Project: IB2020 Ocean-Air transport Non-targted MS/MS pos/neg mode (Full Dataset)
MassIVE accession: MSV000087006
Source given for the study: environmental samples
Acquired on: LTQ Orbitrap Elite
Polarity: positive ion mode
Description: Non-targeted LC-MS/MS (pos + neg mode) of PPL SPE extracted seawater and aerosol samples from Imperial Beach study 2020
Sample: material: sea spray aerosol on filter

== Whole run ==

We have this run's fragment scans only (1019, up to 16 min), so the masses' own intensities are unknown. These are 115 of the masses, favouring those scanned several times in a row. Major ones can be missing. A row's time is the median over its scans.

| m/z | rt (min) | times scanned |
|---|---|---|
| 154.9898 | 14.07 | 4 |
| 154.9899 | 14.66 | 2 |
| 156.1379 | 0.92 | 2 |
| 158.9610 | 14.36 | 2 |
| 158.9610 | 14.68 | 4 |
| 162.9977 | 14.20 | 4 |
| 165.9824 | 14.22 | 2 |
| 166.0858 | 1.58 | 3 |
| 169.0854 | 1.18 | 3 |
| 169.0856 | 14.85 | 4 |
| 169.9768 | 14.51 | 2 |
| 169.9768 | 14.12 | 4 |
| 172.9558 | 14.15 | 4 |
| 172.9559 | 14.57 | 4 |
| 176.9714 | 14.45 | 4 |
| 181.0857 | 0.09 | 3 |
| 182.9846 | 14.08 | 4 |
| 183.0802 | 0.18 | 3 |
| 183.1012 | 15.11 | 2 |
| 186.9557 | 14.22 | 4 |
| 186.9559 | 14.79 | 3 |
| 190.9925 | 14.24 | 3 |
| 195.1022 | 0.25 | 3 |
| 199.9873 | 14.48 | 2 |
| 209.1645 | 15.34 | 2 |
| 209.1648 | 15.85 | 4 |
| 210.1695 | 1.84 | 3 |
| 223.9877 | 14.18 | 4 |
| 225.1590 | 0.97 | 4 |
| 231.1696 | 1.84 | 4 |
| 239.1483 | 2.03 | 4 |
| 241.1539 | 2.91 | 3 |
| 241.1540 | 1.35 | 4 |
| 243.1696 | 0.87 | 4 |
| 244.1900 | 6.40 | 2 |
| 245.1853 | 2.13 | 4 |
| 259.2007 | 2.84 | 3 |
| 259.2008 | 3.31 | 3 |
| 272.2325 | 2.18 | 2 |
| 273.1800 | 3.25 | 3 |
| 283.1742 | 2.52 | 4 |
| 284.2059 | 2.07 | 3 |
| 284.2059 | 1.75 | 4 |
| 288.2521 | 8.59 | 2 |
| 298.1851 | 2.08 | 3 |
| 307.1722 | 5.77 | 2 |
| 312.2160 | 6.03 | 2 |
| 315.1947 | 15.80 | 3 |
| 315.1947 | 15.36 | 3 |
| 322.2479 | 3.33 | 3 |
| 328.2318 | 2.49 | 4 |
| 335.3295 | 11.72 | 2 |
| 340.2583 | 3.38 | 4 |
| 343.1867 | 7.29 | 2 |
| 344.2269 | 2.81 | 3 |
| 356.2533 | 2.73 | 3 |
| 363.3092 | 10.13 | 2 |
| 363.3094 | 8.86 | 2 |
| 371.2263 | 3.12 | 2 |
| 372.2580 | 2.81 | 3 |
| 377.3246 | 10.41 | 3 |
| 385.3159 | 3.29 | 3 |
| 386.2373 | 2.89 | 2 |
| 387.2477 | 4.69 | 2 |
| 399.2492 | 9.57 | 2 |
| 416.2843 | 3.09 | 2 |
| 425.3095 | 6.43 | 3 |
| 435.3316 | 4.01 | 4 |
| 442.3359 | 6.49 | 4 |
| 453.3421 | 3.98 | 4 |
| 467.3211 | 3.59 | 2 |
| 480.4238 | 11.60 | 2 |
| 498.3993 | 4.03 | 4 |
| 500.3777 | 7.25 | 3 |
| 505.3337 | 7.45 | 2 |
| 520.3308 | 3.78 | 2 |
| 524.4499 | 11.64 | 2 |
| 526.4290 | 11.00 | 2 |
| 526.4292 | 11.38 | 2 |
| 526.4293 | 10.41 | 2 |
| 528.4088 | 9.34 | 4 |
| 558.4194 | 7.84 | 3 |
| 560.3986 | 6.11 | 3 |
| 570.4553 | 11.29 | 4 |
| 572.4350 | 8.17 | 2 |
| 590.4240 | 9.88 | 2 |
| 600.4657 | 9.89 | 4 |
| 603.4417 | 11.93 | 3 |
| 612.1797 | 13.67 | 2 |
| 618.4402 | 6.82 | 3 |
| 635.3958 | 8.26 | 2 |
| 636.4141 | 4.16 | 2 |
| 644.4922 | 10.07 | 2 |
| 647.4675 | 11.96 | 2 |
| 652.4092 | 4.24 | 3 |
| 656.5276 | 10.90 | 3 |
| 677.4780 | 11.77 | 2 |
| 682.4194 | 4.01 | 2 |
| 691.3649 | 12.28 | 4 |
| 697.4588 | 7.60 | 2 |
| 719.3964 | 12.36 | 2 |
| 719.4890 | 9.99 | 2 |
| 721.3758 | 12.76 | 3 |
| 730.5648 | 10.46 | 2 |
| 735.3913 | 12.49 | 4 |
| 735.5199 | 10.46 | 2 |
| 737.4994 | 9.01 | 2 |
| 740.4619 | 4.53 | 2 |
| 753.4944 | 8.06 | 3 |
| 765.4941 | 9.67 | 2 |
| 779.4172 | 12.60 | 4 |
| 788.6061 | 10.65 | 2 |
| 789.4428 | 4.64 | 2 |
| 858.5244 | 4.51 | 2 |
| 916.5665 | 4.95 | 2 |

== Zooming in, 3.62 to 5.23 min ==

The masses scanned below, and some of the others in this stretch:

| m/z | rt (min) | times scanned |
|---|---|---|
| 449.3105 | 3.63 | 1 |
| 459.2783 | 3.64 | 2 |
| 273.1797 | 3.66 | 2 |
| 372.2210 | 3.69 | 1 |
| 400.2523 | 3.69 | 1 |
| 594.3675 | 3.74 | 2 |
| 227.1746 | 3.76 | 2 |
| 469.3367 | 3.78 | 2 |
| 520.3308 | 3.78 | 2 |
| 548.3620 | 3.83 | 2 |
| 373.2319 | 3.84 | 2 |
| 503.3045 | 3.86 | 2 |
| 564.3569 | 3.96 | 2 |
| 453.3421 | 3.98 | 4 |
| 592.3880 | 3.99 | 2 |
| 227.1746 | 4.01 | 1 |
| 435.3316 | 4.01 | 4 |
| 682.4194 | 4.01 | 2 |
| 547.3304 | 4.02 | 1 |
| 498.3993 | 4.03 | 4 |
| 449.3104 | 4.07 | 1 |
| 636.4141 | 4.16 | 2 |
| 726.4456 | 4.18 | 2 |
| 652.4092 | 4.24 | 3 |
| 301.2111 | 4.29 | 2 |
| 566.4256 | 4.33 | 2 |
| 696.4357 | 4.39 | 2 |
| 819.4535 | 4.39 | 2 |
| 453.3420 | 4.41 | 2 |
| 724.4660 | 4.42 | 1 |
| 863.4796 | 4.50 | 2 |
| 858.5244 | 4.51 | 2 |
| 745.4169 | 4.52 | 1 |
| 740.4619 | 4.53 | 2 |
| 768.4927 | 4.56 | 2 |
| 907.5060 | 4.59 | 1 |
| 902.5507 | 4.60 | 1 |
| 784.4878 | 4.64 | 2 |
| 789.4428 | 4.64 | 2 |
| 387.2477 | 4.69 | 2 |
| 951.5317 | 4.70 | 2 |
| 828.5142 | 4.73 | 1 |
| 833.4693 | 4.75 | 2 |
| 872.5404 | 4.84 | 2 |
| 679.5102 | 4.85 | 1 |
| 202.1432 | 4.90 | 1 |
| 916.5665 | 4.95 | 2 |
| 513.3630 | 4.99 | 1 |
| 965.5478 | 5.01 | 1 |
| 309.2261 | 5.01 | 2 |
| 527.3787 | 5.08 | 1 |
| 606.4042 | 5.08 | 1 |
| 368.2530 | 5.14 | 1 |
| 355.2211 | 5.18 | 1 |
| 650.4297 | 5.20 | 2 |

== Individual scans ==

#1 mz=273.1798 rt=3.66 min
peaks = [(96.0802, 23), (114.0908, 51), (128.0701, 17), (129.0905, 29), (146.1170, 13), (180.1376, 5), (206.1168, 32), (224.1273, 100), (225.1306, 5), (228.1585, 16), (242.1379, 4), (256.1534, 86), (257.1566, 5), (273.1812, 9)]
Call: Ion C13H25N2O4+, likely [M+H]+ of C13H24N2O4; structure open. (p = 0.96).
Peak formulas, by exact mass: 273.1812: C13H25N2O4+ (precursor) | 256.1534: C13H22NO4+ loss of NH3 | 242.1379: C12H20NO4+ loss of CH5N | 228.1585: C12H22NO3+ loss of CH3NO | 224.1273: C12H18NO3+ | 206.1168: C12H16NO2+ | 180.1376: C11H18NO+ loss of C2H7NO3 | 146.1170: C7H16NO2+ | 129.0905: C7H13O2+ | 128.0701: C6H10NO2+ | 114.0908: C6H12NO+ | 96.0802: C6H10N+
Candidates for C13H24N2O4 [M+H]+, with the chance of each: COC(=O)CCCCCNC(=O)CCCCC(N)=O (in silico), p=0.19 | none of these, p=0.81

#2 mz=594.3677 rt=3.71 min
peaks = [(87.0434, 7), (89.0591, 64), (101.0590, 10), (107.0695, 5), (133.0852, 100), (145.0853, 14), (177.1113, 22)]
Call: Ion C25H56NO14+, likely [M+NH4]+ of C25H52O14; structure open. (p = 0.97).
Peak formulas, by exact mass: 177.1113: C8H17O4+ | 145.0853: C7H13O3+ | 133.0852: C6H13O3+ | 107.0695: C4H11O3+ | 101.0590: C5H9O2+ | 89.0591: C4H9O2+ | 87.0434: C4H7O2+
Candidates for C25H52O14 [M+NH4]+, with the chance of each: OCCOCCOCCOCCOCCOCCOCC(O)COCCOCCOCCOCCOCCO (in silico), p=0.07 | OCCOCCOCCOCCOCCOCCOCCOCCOCCOCCOCCOCC(O)CO (in silico), p=0.05 | COC(O)COCCOCCOCCOCCOCCOCCOCCOCCOCCOCCOCCO, p=0.04 | OCCOCCOCCOCCOCCOCCOCCOCC(O)COCCOCCOCCOCCO (in silico), p=0.03 | none of these, p=0.81

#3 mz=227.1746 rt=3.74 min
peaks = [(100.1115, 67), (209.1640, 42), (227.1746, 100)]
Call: Composition C12H23N2O2+; not identified further. (p = 1.00).
Peak formulas, by exact mass: 227.1746: C12H23N2O2+ (precursor) | 209.1640: C12H21N2O+ loss of H2O | 100.1115: C6H14N+

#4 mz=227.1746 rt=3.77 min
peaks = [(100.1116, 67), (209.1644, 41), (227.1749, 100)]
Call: Composition C12H23N2O2+; not identified further. (p = 1.00).
Peak formulas, by exact mass: 227.1749: C12H23N2O2+ (precursor) | 209.1644: C12H21N2O+ loss of H2O | 100.1116: C6H14N+

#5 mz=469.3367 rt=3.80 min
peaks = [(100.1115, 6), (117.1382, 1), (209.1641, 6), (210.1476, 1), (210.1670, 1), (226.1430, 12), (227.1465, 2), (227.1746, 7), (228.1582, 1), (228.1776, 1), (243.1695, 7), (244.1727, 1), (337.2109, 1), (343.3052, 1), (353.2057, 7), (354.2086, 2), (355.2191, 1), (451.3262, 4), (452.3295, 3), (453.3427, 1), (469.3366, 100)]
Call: Ion C24H45N4O5+, likely [M+H]+ of C24H44N4O5; structure open. (p = 0.84).
Peak formulas, by exact mass: 469.3366: C24H45N4O5+ (precursor) | 451.3262: C24H43N4O4+ loss of H2O | 353.2057: C18H29N2O5+ | 343.3052: C18H39N4O2+ | 337.2109: C18H29N2O4+ | 243.1695: C12H23N2O3+ | 228.1582: C12H22NO3+ | 227.1746: C12H23N2O2+ | 226.1430: C12H20NO3+ | 210.1476: C12H20NO2+ | 209.1641: C12H21N2O+ | 117.1382: C6H17N2+ | 100.1115: C6H14N+
Candidates for C24H44N4O5 [M+H]+, with the chance of each: O=C1CCCCC(=O)NCCCCCCNC(=O)CC(O)CCC(=O)NCCCCCCN1 (in silico), p=0.09 | O=C1CCCCC(=O)NCCCCCCNC(=O)C(O)CCCC(=O)NCCCCCCN1 (in silico), p=0.03 | O=C1CCCCC(=O)NCCCCC(O)CNC(=O)CCCCC(=O)NCCCCCCN1 (in silico), p=0.03 | none of these, p=0.85

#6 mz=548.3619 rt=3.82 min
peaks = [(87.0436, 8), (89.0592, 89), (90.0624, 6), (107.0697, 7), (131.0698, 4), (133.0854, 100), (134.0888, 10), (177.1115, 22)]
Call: Ion C24H54NO12+, likely [M+NH4]+ of C24H50O12; structure open. (p = 0.95).
Peak formulas, by exact mass: 177.1115: C8H17O4+ | 133.0854: C6H13O3+ | 131.0698: C6H11O3+ | 107.0697: C4H11O3+ | 89.0592: C4H9O2+ | 87.0436: C4H7O2+
Candidates for C24H50O12 [M+NH4]+, with the chance of each: CCOCCOCCOCCOCCOCCOCCOCCOCCOCCOCCOCCO (in silico), p=0.13 | none of these, p=0.87

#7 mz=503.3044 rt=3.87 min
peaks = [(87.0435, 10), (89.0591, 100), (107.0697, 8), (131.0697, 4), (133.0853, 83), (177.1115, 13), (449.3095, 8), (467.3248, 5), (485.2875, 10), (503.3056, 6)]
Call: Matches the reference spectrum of undecaethylene glycol. Formula C22H46O12, ion [M+H]+, structure OCCOCCOCCOCCOCCOCCOCCOCCOCCOCCOCCO.
Peak formulas, by exact mass: 503.3056: C22H47O12+ (precursor) | 177.1115: C8H17O4+ from *CCOCCOCCOCCO | 133.0853: C6H13O3+ from *CCOCCOCCO | 131.0697: C6H11O3+ | 107.0697: C4H11O3+ from *OCCOCCO | 89.0591: C4H9O2+ from *CCOCCO | 87.0435: C4H7O2+

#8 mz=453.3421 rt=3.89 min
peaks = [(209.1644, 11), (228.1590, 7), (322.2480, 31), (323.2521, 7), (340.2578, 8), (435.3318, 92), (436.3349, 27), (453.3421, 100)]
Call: Composition C24H45N4O4+; not identified further. (p = 0.98). Likely class: Lactams.
Peak formulas, by exact mass: 453.3421: C24H45N4O4+ (precursor) | 435.3318: C24H43N4O3+ loss of H2O | 340.2578: C18H34N3O3+ | 322.2480: C18H32N3O2+ | 228.1590: C12H22NO3+ | 209.1644: C12H21N2O+

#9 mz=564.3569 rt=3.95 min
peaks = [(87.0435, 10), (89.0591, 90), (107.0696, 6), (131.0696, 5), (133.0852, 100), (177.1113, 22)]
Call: Level 3: C24H50O13 | [M+NH4]+ | dodecaethylene glycol or isomer | OCCOCCOCCOCCOCCOCCOCCOCCOCCOCCOCCOCCO.
Peak formulas, by exact mass: 177.1113: C8H17O4+ | 133.0852: C6H13O3+ | 131.0696: C6H11O3+ | 89.0591: C4H9O2+ | 87.0435: C4H7O2+

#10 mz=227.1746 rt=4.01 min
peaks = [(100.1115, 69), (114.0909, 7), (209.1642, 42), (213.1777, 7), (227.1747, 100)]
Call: Composition C12H23N2O2+; not identified further. (p = 0.99).
Peak formulas, by exact mass: 227.1747: C12H23N2O2+ (precursor) | 209.1642: C12H21N2O+ loss of H2O | 114.0909: C6H12NO+ | 100.1115: C6H14N+

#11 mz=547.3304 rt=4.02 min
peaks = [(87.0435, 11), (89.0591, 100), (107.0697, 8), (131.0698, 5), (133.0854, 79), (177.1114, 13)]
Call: Appears at about the same time as scan 9, and together they fit one molecule, C24H50O13, as [M+NH4]+ there and [M+H]+ here. Likely dodecaethylene glycol, OCCOCCOCCOCCOCCOCCOCCOCCOCCOCCOCCOCCO (C24H50O13, [M+H]+). (p = 0.84).
Peak formulas, by exact mass: 177.1114: C8H17O4+ from *CCOCCOCCOCCO | 133.0854: C6H13O3+ from *CCOCCOCCO | 131.0698: C6H11O3+ | 107.0697: C4H11O3+ from *OCCOCCO | 89.0591: C4H9O2+ from *CCOCCO | 87.0435: C4H7O2+
Candidates for C24H50O13 [M+H]+, with the chance of each: dodecaethylene glycol, OCCOCCOCCOCCOCCOCCOCCOCCOCCOCCOCCOCCO, p=0.84 | none of these, p=0.16

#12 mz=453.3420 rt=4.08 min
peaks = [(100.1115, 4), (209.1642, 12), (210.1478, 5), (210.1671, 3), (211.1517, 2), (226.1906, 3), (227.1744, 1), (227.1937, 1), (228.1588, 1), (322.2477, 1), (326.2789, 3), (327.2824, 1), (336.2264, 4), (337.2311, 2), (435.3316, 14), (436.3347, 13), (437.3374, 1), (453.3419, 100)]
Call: Composition C24H45N4O4+; not identified further. (p = 1.00). Likely class: Lactams.
Peak formulas, by exact mass: 453.3419: C24H45N4O4+ (precursor) | 435.3316: C24H43N4O3+ loss of H2O | 336.2264: C18H30N3O3+ | 326.2789: C18H36N3O2+ | 322.2477: C18H32N3O2+ | 228.1588: C12H22NO3+ | 227.1744: C12H23N2O2+ | 226.1906: C12H24N3O+ | 210.1478: C12H20NO2+ | 209.1642: C12H21N2O+ | 100.1115: C6H14N+

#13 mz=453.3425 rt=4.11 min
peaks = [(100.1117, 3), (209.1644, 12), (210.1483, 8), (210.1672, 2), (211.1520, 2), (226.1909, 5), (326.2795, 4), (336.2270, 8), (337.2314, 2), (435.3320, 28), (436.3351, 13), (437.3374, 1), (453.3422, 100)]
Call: Composition C24H45N4O4+; not identified further. (p = 1.00).
Peak formulas, by exact mass: 453.3422: C24H45N4O4+ (precursor) | 435.3320: C24H43N4O3+ loss of H2O | 336.2270: C18H30N3O3+ | 326.2795: C18H36N3O2+ | 226.1909: C12H24N3O+ | 210.1483: C12H20NO2+ | 209.1644: C12H21N2O+ | 100.1117: C6H14N+

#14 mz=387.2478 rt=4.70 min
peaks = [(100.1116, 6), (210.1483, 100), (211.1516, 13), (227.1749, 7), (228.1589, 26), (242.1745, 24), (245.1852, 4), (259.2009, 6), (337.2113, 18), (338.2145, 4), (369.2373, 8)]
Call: Ion C19H35N2O6+, likely [M+H]+ of C19H34N2O6; structure open. (p = 0.97).
Peak formulas, by exact mass: 369.2373: C19H33N2O5+ loss of H2O | 337.2113: C18H29N2O4+ | 259.2009: C13H27N2O3+ | 245.1852: C12H25N2O3+ | 242.1745: C13H24NO3+ | 228.1589: C12H22NO3+ | 227.1749: C12H23N2O2+ | 210.1483: C12H20NO2+ | 100.1116: C6H14N+

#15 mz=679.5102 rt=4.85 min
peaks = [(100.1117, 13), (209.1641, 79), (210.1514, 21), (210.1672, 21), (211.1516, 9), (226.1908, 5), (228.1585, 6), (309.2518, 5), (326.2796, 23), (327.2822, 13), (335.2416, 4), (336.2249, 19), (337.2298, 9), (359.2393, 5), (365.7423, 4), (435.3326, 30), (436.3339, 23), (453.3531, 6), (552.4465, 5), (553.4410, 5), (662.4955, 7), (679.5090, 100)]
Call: Tentatively O=C1CCCCC(=O)NCCCCCCNC(=O)CCCCC(=O)NCCCCCCNC(=O)CCCCC(=O)NCCCCCCN1 (C36H66N6O6, [M+H]+). (p = 0.55).
Peak formulas, by exact mass: 679.5090: C36H67N6O6+ (precursor) | 553.4410: C29H57N6O4+ | 552.4465: C30H58N5O4+ | 453.3531: C23H45N6O3+ | 435.3326: C26H45NO4+• | 359.2393: C15H31N6O4+ | 309.2518: C18H33N2O2+ | 228.1585: C12H22NO3+ | 226.1908: C12H24N3O+ | 209.1641: C12H21N2O+ | 100.1117: C6H14N+
Candidates for C36H66N6O6 [M+H]+, with the chance of each: O=C1CCCCC(=O)NCCCCCCNC(=O)CCCCC(=O)NCCCCCCNC(=O)CCCCC(=O)NCCCCCCN1, p=0.55 | none of these, p=0.45

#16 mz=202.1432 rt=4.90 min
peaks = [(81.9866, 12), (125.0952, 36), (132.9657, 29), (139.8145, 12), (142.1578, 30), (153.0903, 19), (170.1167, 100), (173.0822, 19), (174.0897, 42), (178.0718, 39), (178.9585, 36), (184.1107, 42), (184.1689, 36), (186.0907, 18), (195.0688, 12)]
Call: Best ion formula, uncertain: C10H20NO3+.

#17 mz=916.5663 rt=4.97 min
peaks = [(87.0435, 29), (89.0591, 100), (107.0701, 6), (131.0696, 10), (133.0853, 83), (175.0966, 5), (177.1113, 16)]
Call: Likely OCCOCCOCCOCCOCCOCCOCCOCCOCCOCCOCCOCCOCCOCCOCCOCCOCCOCCOCCOCCO (C40H82O21, [M+NH4]+). (p = 0.76).
Peak formulas, by exact mass: 177.1113: C8H17O4+ from *CCOCCOCCOCCO | 175.0966: C8H15O4+ | 133.0853: C6H13O3+ from *CCOCCOCCO | 131.0696: C6H11O3+ | 107.0701: C4H11O3+ from *OCCOCCO | 89.0591: C4H9O2+ from *CCOCCO | 87.0435: C4H7O2+
Candidates for C40H82O21 [M+NH4]+, with the chance of each: OCCOCCOCCOCCOCCOCCOCCOCCOCCOCCOCCOCCOCCOCCOCCOCCOCCOCCOCCOCCO, p=0.76 | none of these, p=0.24

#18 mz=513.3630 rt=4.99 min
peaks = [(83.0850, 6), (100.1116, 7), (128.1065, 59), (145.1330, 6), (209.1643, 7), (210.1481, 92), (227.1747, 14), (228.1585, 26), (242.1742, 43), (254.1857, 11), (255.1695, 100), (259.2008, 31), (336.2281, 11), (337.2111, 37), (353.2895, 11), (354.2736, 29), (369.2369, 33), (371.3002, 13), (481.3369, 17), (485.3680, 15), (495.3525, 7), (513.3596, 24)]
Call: Ion C26H49N4O6+, likely [M+H]+ of C26H48N4O6; structure open. (p = 0.99).
Peak formulas, by exact mass: 513.3596: C26H49N4O6+ (precursor) | 495.3525: C26H47N4O5+ loss of H2O | 485.3680: C25H49N4O5+ loss of CO | 481.3369: C25H45N4O5+ loss of CH4O | 371.3002: C19H39N4O3+ | 369.2369: C19H33N2O5+ | 354.2736: C19H36N3O3+ | 353.2895: C19H37N4O2+ | 337.2111: C18H29N2O4+ | 336.2281: C20H32O4+• | 259.2008: C13H27N2O3+ | 255.1695: C13H23N2O3+ | 254.1857: C13H24N3O2+ | 242.1742: C13H24NO3+ | 228.1585: C12H22NO3+ | 227.1747: C12H23N2O2+ | 210.1481: C12H20NO2+ | 209.1643: C12H21N2O+ | 145.1330: C7H17N2O+ | 128.1065: C7H14NO+ | 100.1116: C6H14N+ | 83.0850: C6H11+
Candidates for C26H48N4O6 [M+H]+, with the chance of each: COC(=O)CCCCC(=O)NCCCCCCNC(=O)CCCCC(=O)NCCCCCCNC=O (in silico), p=0.12 | none of these, p=0.88

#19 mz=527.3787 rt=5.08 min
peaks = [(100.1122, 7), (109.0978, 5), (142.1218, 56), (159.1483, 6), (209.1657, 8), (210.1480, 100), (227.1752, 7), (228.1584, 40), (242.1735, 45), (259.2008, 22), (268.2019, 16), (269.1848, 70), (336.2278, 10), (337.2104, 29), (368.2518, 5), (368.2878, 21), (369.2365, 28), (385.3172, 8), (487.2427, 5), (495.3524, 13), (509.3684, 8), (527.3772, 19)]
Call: Ion C27H51N4O6+, likely [M+H]+ of C27H50N4O6; structure open. (p = 0.97).
Peak formulas, by exact mass: 527.3772: C27H51N4O6+ (precursor) | 509.3684: C27H49N4O5+ loss of H2O | 495.3524: C26H47N4O5+ loss of CH4O | 369.2365: C19H33N2O5+ | 368.2518: C19H34N3O4+ | 337.2104: C18H29N2O4+ | 336.2278: C20H32O4+• | 269.1848: C14H25N2O3+ | 259.2008: C13H27N2O3+ | 242.1735: C13H24NO3+ | 228.1584: C12H22NO3+ | 227.1752: C12H23N2O2+ | 210.1480: C12H20NO2+ | 159.1483: C8H19N2O+ | 142.1218: C8H16NO+ | 100.1122: C6H14N+
Candidates for C27H50N4O6 [M+H]+, with the chance of each: COC(=O)CCCCC(=O)NCCCCCCNC(=O)CCCCC(=O)NCCCCCCNC(C)=O (in silico), p=0.13 | none of these, p=0.87

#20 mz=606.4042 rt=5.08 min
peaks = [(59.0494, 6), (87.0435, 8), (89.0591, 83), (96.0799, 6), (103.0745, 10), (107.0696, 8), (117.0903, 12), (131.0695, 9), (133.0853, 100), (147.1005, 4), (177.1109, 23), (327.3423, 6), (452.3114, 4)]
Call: Ion C27H60NO13+, likely [M+NH4]+ of C27H56O13; structure open. (p = 0.96).
Peak formulas, by exact mass: 177.1109: C8H17O4+ | 147.1005: C7H15O3+ | 133.0853: C6H13O3+ | 131.0695: C6H11O3+ | 117.0903: C6H13O2+ | 107.0696: C4H11O3+ | 103.0745: C5H11O2+ | 89.0591: C4H9O2+ | 87.0435: C4H7O2+ | 59.0494: C3H7O+

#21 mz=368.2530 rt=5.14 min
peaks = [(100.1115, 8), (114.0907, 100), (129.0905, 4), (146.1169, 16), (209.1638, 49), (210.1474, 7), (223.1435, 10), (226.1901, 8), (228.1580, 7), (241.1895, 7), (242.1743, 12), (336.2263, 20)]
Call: Ion C19H34N3O4+, likely [M+H]+ of C19H33N3O4; structure open. (p = 0.84).
Peak formulas, by exact mass: 336.2263: C18H30N3O3+ loss of CH4O | 242.1743: C13H24NO3+ | 241.1895: C13H25N2O2+ | 228.1580: C12H22NO3+ | 226.1901: C12H24N3O+ | 223.1435: C12H19N2O2+ | 210.1474: C12H20NO2+ | 209.1638: C12H21N2O+ | 146.1169: C7H16NO2+ | 129.0905: C7H13O2+ | 114.0907: C6H12NO+ | 100.1115: C6H14N+

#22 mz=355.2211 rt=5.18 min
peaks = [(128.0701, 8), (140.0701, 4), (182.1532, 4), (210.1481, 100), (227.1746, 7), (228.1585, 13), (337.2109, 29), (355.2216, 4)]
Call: Ion C18H31N2O5+, likely [M+H]+ of C18H30N2O5; structure open. (p = 0.70).
Peak formulas, by exact mass: 355.2216: C18H31N2O5+ (precursor) | 337.2109: C18H29N2O4+ loss of H2O | 228.1585: C12H22NO3+ | 227.1746: C12H23N2O2+ | 210.1481: C12H20NO2+ | 182.1532: C11H20NO+ | 140.0701: C7H10NO2+ | 128.0701: C6H10NO2+

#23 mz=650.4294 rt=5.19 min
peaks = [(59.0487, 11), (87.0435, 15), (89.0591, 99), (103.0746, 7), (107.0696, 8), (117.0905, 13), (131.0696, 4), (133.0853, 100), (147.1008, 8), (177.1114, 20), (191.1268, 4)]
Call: Ion C29H64NO14+, likely [M+NH4]+ of C29H60O14; structure open. (p = 0.92). Likely class: Organooxygen compounds.
Peak formulas, by exact mass: 191.1268: C9H19O4+ | 177.1114: C8H17O4+ | 147.1008: C7H15O3+ | 133.0853: C6H13O3+ | 131.0696: C6H11O3+ | 117.0905: C6H13O2+ | 107.0696: C4H11O3+ | 103.0746: C5H11O2+ | 89.0591: C4H9O2+ | 87.0435: C4H7O2+ | 59.0487: C3H7O+

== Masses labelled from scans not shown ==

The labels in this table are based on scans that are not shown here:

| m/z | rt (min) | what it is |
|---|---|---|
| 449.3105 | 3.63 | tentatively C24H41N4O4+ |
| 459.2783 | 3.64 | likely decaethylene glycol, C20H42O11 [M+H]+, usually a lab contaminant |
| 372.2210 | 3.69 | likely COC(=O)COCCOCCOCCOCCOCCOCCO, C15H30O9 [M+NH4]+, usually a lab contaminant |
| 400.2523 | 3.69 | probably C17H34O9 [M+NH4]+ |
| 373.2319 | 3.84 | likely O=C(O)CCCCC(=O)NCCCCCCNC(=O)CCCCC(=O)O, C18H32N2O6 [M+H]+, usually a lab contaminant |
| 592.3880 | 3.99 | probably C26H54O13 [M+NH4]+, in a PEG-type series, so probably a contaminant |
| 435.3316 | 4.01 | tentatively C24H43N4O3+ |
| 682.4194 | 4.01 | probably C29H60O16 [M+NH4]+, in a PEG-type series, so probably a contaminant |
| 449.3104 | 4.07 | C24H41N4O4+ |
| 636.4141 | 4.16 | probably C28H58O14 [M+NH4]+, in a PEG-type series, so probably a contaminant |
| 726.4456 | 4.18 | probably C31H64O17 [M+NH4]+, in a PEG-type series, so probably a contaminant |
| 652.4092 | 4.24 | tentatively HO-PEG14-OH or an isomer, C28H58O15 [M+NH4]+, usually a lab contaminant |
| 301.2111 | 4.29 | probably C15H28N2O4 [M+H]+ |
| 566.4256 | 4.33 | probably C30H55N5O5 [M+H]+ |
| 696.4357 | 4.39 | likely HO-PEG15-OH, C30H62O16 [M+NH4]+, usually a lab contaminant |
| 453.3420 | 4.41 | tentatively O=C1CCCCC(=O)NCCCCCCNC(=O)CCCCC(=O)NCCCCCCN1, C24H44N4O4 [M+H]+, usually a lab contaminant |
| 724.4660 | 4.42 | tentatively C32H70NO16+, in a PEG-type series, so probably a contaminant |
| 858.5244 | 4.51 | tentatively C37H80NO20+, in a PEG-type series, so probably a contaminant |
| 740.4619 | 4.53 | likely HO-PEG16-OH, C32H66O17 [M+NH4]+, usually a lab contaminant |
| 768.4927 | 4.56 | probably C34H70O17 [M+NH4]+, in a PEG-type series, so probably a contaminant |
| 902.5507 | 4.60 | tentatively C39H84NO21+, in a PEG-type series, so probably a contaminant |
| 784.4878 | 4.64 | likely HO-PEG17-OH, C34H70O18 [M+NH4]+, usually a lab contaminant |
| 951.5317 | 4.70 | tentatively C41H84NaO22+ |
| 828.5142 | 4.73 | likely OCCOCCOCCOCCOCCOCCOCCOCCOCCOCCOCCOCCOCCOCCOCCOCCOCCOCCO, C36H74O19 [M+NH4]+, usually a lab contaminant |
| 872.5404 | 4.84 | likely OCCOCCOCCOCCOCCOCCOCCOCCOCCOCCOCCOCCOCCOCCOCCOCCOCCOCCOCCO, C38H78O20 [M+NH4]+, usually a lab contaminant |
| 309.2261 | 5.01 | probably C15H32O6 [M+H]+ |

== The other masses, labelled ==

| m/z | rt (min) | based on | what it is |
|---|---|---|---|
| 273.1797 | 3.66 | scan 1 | probably C13H24N2O4 [M+H]+ |
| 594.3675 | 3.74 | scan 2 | probably C25H52O14 [M+NH4]+ |
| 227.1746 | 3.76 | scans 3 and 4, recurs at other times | C12H23N2O2+ (perhaps background, or a peak's tail) |
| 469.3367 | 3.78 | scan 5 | probably C24H44N4O5 [M+H]+ |
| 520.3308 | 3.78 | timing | probably [M+NH4]+ of the molecule that gives 503.3045 (putatively undecaethylene glycol), usually a lab contaminant |
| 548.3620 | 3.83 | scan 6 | probably C24H50O12 [M+NH4]+, in a PEG-type series, so probably a contaminant |
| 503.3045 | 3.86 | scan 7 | putatively undecaethylene glycol, C22H46O12 [M+H]+, usually a lab contaminant |
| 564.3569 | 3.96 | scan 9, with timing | probably [M+NH4]+ of the molecule that gives 547.3304 (likely dodecaethylene glycol), usually a lab contaminant |
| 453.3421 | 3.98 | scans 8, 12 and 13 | C24H45N4O4+ |
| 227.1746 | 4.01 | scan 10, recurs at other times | C12H23N2O2+ (perhaps background, or a peak's tail) |
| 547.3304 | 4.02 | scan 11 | likely dodecaethylene glycol, C24H50O13 [M+H]+, usually a lab contaminant |
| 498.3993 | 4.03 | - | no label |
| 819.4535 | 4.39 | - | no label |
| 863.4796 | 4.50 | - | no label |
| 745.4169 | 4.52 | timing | probably [M+Na]+ of the molecule that gives 740.4619 (likely HO-PEG16-OH), usually a lab contaminant |
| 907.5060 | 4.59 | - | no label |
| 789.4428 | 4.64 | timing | probably [M+Na]+ of the molecule that gives 784.4878 (likely HO-PEG17-OH), usually a lab contaminant |
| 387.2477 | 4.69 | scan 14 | probably C19H34N2O6 [M+H]+ |
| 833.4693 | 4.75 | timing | probably [M+Na]+ of the molecule that gives 828.5142 (C36H74O19), usually a lab contaminant |
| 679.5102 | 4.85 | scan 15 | tentatively O=C1CCCCC(=O)NCCCCCCNC(=O)CCCCC(=O)NCCCCCCNC(=O)CCCCC(=O)NCCCCCCN1, C36H66N6O6 [M+H]+, usually a lab contaminant |
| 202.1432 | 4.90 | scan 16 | tentatively C10H20NO3+ |
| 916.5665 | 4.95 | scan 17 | likely OCCOCCOCCOCCOCCOCCOCCOCCOCCOCCOCCOCCOCCOCCOCCOCCOCCOCCOCCOCCO, C40H82O21 [M+NH4]+, usually a lab contaminant |
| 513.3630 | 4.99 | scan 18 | probably C26H48N4O6 [M+H]+ |
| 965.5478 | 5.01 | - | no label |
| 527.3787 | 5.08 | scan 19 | probably C27H50N4O6 [M+H]+ |
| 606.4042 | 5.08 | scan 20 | probably C27H56O13 [M+NH4]+ |
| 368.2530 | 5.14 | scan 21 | probably C19H33N3O4 [M+H]+ |
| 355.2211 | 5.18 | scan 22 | probably C18H30N2O5 [M+H]+ |
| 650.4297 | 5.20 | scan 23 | probably C29H60O14 [M+NH4]+ |

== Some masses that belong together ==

- At 3.86 min, 2 masses probably come from one molecule, putatively undecaethylene glycol (C22H46O12), usually a lab contaminant: 503.3045 [M+H]+ and 520.3308 [M+NH4]+.
- At 4.02 min, 2 masses probably come from one molecule, likely dodecaethylene glycol (C24H50O13), usually a lab contaminant: 547.3304 [M+H]+ and 564.3569 [M+NH4]+.
- At 4.53 min, 2 masses probably come from one molecule, likely HO-PEG16-OH (C32H66O17), usually a lab contaminant: 740.4619 [M+NH4]+ and 745.4169 [M+Na]+.
- At 4.64 min, 2 masses probably come from one molecule, likely HO-PEG17-OH (C34H70O18), usually a lab contaminant: 784.4878 [M+NH4]+ and 789.4428 [M+Na]+.
- At 4.73 min, 2 masses probably come from one molecule, likely OCCOCCOCCOCCOCCOCCOCCOCCOCCOCCOCCOCCOCCOCCOCCOCCOCCOCCO (C36H74O19), usually a lab contaminant: 828.5142 [M+NH4]+ and 833.4693 [M+Na]+.